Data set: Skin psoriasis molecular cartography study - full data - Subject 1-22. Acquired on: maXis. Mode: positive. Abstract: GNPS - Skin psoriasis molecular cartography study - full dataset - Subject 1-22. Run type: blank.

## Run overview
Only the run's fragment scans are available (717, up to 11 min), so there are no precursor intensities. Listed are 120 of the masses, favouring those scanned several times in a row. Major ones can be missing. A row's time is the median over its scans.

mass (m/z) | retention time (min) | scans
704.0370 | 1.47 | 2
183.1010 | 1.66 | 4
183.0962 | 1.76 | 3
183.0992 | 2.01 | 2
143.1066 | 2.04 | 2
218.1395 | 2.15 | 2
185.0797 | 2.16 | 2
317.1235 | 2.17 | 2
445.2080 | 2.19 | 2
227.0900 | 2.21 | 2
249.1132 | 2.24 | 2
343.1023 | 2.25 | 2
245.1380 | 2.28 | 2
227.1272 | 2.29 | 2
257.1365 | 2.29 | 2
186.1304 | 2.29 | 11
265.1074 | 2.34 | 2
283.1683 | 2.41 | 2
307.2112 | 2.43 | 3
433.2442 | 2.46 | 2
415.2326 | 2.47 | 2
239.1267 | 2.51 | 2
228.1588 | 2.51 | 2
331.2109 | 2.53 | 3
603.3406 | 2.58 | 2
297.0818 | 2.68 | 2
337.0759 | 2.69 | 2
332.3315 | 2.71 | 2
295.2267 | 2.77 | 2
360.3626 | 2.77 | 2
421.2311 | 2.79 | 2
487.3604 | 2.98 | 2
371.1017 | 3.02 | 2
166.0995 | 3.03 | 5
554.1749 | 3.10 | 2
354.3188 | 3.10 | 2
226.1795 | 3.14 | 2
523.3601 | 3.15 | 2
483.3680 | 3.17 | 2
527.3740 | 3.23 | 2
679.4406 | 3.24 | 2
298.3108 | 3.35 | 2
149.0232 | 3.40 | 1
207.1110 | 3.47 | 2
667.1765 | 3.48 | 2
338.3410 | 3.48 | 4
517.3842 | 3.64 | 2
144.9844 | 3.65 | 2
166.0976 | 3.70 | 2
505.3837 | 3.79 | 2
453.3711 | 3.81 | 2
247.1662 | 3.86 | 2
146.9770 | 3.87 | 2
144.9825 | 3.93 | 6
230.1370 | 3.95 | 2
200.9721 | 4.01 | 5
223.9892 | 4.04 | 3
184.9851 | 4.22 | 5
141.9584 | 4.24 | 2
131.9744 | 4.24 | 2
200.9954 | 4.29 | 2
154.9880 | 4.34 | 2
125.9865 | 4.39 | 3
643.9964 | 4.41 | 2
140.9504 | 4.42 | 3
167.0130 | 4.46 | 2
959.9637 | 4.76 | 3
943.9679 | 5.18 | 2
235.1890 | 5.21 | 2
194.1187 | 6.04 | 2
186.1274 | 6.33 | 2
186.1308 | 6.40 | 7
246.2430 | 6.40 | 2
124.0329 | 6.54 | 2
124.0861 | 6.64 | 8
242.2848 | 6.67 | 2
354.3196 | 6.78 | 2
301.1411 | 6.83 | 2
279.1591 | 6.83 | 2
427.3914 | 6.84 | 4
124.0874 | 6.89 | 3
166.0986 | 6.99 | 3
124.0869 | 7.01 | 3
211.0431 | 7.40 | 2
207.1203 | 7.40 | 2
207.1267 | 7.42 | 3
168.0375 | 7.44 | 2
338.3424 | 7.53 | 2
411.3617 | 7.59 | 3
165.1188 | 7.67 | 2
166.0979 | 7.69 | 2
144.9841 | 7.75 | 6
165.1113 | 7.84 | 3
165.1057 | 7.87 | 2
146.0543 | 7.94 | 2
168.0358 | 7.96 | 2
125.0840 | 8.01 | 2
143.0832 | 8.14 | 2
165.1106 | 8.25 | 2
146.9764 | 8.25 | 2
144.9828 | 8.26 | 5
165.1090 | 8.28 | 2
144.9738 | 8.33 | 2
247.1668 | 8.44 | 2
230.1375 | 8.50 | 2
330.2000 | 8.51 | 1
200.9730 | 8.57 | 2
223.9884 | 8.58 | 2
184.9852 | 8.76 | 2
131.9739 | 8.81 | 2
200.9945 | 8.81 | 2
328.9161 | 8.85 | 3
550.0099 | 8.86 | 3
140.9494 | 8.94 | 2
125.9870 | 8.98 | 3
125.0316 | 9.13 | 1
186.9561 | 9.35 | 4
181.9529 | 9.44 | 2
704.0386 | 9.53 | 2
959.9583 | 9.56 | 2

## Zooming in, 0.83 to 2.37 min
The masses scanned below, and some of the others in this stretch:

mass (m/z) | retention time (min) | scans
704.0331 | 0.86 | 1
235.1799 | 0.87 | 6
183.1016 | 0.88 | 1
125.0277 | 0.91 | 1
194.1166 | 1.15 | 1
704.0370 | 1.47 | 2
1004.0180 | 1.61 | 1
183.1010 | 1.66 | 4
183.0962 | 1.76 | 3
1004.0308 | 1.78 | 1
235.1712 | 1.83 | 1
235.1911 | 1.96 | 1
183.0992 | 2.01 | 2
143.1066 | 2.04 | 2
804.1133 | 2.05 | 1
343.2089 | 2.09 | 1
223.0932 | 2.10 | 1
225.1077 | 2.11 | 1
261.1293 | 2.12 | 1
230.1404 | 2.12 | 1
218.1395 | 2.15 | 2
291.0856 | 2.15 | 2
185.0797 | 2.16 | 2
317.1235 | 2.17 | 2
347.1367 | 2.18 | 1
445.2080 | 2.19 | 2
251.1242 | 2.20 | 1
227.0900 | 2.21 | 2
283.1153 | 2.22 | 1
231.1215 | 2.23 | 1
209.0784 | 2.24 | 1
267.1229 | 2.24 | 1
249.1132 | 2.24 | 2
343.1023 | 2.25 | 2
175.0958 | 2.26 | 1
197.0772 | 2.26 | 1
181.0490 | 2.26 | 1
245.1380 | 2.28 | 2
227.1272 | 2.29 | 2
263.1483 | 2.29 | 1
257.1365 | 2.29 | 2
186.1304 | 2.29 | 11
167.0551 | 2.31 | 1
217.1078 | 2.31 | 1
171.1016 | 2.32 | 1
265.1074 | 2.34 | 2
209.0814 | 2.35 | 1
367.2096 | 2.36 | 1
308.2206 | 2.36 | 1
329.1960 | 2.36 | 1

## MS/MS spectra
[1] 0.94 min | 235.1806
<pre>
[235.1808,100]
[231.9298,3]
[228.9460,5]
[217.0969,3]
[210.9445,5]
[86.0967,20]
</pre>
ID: Ion C14H23N2O+, likely [M+H]+ of C14H22N2O; structure open.
Assigned peaks:
235.1808 precursor
86.0967 C5H12N+

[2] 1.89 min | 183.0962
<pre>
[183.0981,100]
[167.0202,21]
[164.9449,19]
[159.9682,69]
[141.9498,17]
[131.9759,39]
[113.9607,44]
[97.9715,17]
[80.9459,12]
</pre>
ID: Reads as inorganic or metal-containing ion. A better scan would help confirm this.

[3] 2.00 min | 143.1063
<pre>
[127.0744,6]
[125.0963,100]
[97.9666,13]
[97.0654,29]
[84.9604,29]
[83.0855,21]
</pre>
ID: Ion C8H15O2+, likely [M+H]+ of C8H14O2; structure open.
Assigned peaks:
127.0744 C7H11O2+ (loss of CH4)
125.0963 C8H13O+ (loss of H2O)
97.0654 C6H9O+ (loss of C2H6O)
83.0855 C6H11+ (loss of C2H4O2)
Possible structures for C8H14O2 [M+H]+ (probability):
19% CCCC1CCCC(=O)O1
5% hex-2-enyl acetate, CCCC=CCOC(C)=O
4% gamma-Octanolactone, CCCCC1CCC(=O)O1
72% other

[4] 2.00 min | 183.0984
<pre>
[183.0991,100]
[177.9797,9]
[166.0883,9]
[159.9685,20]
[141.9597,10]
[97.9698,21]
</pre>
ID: Reads as inorganic or metal-containing ion. A better scan would help confirm this.

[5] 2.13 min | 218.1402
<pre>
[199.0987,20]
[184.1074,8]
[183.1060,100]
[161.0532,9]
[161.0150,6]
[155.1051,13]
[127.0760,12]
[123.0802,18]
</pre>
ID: Best ion formula, uncertain: C10H20NO4+. A better scan would help confirm this.

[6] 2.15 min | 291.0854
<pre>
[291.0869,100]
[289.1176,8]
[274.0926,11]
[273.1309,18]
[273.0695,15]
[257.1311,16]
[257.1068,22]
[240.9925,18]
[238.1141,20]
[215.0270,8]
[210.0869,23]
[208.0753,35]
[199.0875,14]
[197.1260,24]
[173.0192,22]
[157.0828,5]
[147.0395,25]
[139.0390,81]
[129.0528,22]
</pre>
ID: Ion C15H15O6+, likely [M+H]+ of C15H14O6; structure open.

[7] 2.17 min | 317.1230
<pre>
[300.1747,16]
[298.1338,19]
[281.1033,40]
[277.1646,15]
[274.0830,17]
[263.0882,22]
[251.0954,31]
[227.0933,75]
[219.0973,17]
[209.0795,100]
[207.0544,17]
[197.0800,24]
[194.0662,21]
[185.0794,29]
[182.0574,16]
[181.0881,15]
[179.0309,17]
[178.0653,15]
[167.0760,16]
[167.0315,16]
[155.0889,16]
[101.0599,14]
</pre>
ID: Best ion formula, uncertain: C14H21O8+.

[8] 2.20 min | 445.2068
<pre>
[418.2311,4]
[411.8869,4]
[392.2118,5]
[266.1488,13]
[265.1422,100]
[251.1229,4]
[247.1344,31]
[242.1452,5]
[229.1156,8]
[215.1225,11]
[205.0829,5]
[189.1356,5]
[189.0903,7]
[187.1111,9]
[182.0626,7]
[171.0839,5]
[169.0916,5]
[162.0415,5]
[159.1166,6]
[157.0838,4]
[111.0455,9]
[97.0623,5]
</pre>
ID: Ion C21H33O10+, likely [M+H]+ of C21H32O10; structure open.
Assigned peaks:
265.1422 C15H21O4+
247.1344 C15H19O3+
189.0903 C12H13O2+
187.1111 C13H15O+
159.1166 C12H15+
Possible structures for C21H32O10 [M+H]+ (probability):
19% dihydrophaseic acid 4-O-glucoside, CC(C=CC1(O)C2(C)COC1(C)CC(OC1OC(CO)C(O)C(O)C1O)C2)=CC(=O)O
81% other

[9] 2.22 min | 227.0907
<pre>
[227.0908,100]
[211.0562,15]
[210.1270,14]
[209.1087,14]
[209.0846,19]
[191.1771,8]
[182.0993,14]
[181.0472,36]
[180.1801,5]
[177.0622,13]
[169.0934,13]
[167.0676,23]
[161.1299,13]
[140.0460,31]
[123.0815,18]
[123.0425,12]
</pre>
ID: Best ion formula, uncertain: C11H15O5+. A better scan would help confirm this.

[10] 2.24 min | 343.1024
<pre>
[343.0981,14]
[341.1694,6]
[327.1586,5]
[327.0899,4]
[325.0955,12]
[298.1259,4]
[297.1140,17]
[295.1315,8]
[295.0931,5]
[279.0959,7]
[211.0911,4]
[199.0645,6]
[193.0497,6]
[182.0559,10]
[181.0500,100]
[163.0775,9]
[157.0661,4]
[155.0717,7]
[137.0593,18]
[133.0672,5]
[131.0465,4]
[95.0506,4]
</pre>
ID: Ion C15H19O9+, likely [M+H]+ of C15H18O9; structure open.
Assigned peaks:
343.0981 precursor
193.0497 C10H9O4+
181.0500 C9H9O4+
137.0593 C8H9O2+

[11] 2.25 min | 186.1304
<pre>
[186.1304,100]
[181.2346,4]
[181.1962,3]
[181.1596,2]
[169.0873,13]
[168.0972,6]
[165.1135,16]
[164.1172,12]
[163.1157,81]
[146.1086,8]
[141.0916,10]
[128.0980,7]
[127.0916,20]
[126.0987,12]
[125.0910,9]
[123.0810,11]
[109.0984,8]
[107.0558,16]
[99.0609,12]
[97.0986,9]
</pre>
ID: Not annotated.

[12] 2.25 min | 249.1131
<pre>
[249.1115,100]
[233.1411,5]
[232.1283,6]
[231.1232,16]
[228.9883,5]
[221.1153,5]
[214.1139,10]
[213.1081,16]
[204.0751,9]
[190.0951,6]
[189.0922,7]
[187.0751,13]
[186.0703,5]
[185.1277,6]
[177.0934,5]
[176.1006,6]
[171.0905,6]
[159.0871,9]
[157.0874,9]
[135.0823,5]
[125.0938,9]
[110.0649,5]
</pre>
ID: Best ion formula, uncertain: C14H17O4+. A better scan would help confirm this.

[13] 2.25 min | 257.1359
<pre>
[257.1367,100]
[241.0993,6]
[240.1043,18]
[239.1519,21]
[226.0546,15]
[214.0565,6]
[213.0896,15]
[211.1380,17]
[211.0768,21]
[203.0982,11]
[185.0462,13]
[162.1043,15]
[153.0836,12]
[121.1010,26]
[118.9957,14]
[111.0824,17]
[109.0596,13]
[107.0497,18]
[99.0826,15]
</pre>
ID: Best ion formula, uncertain: C13H21O5+. A better scan would help confirm this.

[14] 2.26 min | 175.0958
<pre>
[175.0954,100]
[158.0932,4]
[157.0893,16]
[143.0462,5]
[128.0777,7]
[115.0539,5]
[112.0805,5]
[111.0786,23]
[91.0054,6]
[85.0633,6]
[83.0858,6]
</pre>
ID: Ion C8H15O4+, likely [M+H]+ of C8H14O4; structure open.

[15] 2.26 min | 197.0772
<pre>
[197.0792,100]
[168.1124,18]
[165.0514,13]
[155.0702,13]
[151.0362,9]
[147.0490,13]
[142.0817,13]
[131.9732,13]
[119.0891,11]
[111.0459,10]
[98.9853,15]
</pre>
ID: Comes out with scan 14, and together they fit one molecule, C8H14O4, as [M+H]+ there and [M+Na]+ here. The ion is then C8H14NaO4+.

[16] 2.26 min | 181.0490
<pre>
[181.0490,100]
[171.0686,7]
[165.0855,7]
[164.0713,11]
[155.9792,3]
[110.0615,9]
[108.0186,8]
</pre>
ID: Best ion formula, uncertain: C9H9O4+. Possibly formed in the source.

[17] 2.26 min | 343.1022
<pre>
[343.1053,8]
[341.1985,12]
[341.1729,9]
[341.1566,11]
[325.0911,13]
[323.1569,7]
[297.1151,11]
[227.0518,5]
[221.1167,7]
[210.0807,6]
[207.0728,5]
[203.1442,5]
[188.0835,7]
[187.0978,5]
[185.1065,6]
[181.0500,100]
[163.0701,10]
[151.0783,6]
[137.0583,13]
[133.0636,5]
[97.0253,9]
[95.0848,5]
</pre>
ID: Best ion formula, uncertain: C15H19O9+.
Assigned peaks:
343.1053 precursor
325.0911 C15H17O8+ (loss of H2O)
221.1167 C13H17O3+
181.0500 C9H9O4+
133.0636 C9H9O+
95.0848 C7H11+

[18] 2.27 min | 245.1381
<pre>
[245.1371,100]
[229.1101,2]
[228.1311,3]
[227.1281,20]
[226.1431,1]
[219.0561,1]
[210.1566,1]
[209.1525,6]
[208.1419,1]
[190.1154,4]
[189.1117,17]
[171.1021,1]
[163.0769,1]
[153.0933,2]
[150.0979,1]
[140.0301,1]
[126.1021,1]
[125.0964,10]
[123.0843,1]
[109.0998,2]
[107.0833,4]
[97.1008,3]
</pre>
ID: Best ion formula, uncertain: C12H21O5+. A better scan would help confirm this.
Assigned peaks:
245.1371 precursor
227.1281 C12H19O4+ (loss of H2O)
189.1117 C9H17O4+ (loss of C3H4O)
171.1021 C9H15O3+ (loss of C3H6O2)
125.0964 C8H13O+
97.1008 C7H13+

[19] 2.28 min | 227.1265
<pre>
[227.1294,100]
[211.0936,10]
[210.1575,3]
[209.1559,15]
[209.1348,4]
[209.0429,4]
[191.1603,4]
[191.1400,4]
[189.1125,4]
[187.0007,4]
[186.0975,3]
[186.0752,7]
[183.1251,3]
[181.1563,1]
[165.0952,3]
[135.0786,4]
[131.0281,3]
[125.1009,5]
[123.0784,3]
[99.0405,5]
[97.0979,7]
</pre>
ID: Best ion formula, uncertain: C12H19O4+. The call may need more than this one scan.

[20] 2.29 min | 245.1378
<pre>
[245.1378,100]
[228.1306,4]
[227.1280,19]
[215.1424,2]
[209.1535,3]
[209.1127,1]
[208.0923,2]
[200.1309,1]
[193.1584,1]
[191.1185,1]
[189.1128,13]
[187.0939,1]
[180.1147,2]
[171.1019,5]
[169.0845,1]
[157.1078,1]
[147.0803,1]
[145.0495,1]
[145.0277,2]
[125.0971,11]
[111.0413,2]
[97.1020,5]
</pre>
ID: Composition C12H21O5+; not identified further.
Assigned peaks:
245.1378 precursor
227.1280 C12H19O4+ (loss of H2O)
189.1128 C9H17O4+ (loss of C3H4O)
171.1019 C9H15O3+ (loss of C3H6O2)
169.0845 C9H13O3+ (loss of C3H8O2)
147.0803 C10H11O+
145.0495 C6H9O4+
125.0971 C8H13O+
97.1020 C7H13+

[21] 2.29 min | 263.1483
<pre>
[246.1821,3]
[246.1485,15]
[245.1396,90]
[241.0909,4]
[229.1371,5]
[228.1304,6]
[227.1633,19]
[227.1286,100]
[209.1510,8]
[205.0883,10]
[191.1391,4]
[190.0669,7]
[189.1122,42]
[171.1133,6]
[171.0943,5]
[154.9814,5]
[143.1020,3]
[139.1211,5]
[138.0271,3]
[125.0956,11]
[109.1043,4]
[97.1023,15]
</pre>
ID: Best ion formula, uncertain: C12H23O6+. Another ion of the same compound would help confirm this.
Assigned peaks:
245.1396 C12H21O5+ (loss of H2O)
227.1286 C12H19O4+ (loss of 2 H2O)
189.1122 C9H17O4+ (loss of C3H6O2)
125.0956 C8H13O+
97.1023 C7H13+

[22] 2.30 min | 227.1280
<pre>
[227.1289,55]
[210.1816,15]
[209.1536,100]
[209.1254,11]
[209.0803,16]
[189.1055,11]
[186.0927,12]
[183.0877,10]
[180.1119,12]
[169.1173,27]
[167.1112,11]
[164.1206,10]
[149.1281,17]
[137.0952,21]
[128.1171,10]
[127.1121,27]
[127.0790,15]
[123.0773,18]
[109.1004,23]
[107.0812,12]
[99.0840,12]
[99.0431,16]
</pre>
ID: Best ion formula, uncertain: C12H19O4+. Some main peaks are unassigned, so the spectrum may be mixed.

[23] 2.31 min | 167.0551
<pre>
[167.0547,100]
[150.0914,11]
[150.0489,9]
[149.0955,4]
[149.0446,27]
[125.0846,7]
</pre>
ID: Best ion formula, uncertain: C5H11O6+.

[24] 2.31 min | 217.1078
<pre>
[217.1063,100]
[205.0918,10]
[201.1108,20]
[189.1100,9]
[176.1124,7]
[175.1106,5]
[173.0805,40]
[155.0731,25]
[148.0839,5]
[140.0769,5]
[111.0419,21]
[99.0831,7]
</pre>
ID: Best ion formula, uncertain: C10H17O5+. The call may need more than this one scan.

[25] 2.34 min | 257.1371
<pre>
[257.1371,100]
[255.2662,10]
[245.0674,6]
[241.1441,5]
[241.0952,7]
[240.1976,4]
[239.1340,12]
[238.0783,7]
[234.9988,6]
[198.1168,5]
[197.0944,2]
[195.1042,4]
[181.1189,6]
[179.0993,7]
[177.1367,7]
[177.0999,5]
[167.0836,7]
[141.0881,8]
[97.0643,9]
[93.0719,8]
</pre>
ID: Best ion formula, uncertain: C13H21O5+. A better scan would help confirm this.

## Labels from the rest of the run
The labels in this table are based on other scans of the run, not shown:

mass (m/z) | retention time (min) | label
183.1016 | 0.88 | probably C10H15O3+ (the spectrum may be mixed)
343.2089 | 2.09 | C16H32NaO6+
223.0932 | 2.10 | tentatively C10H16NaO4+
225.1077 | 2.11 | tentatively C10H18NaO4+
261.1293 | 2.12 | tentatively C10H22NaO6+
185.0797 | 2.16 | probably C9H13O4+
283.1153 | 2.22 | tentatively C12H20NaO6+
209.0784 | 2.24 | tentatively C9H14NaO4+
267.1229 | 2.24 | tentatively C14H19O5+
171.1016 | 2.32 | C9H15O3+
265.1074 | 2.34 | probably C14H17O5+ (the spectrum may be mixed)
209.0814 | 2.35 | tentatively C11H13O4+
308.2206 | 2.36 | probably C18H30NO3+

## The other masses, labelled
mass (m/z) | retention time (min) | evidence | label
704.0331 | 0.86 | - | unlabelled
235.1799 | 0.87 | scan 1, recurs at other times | probably C14H22N2O [M+H]+ (perhaps background, or a peak's tail)
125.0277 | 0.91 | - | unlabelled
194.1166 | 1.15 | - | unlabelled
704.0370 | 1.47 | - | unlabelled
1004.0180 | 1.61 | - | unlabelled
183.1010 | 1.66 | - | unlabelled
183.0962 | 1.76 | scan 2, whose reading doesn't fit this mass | unlabelled
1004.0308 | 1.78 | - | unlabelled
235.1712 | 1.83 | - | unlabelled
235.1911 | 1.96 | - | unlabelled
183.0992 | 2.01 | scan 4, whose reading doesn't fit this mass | unlabelled
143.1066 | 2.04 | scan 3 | probably C8H14O2 [M+H]+
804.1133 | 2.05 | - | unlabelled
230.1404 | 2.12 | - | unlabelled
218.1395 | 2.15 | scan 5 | tentatively C10H20NO4+
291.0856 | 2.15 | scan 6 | probably C15H14O6 [M+H]+
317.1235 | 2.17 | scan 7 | tentatively C14H21O8+
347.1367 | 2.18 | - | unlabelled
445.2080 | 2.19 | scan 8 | probably C21H32O10 [M+H]+
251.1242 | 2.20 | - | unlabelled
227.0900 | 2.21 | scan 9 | tentatively C11H15O5+
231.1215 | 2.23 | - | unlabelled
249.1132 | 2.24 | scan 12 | tentatively C14H17O4+
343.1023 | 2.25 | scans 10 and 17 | probably C15H18O9 [M+H]+
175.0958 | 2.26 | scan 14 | probably C8H14O4 [M+H]+
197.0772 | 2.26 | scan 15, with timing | probably [M+Na]+ of the molecule that gives 175.0958 (C8H14O4)
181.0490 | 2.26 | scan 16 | tentatively C9H9O4+
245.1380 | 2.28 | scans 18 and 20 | tentatively C12H21O5+
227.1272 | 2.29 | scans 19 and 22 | tentatively C12H19O4+
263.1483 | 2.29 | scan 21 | tentatively C12H23O6+
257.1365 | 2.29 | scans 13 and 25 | tentatively C13H21O5+
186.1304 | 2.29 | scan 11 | unlabelled
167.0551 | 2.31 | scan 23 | tentatively C5H11O6+
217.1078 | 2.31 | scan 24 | tentatively C10H17O5+
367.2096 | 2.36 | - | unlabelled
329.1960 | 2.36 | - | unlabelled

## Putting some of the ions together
- At 2.26 min, 2 masses probably come from one molecule, C8H14O4: 175.0958 [M+H]+ and 197.0772 [M+Na]+.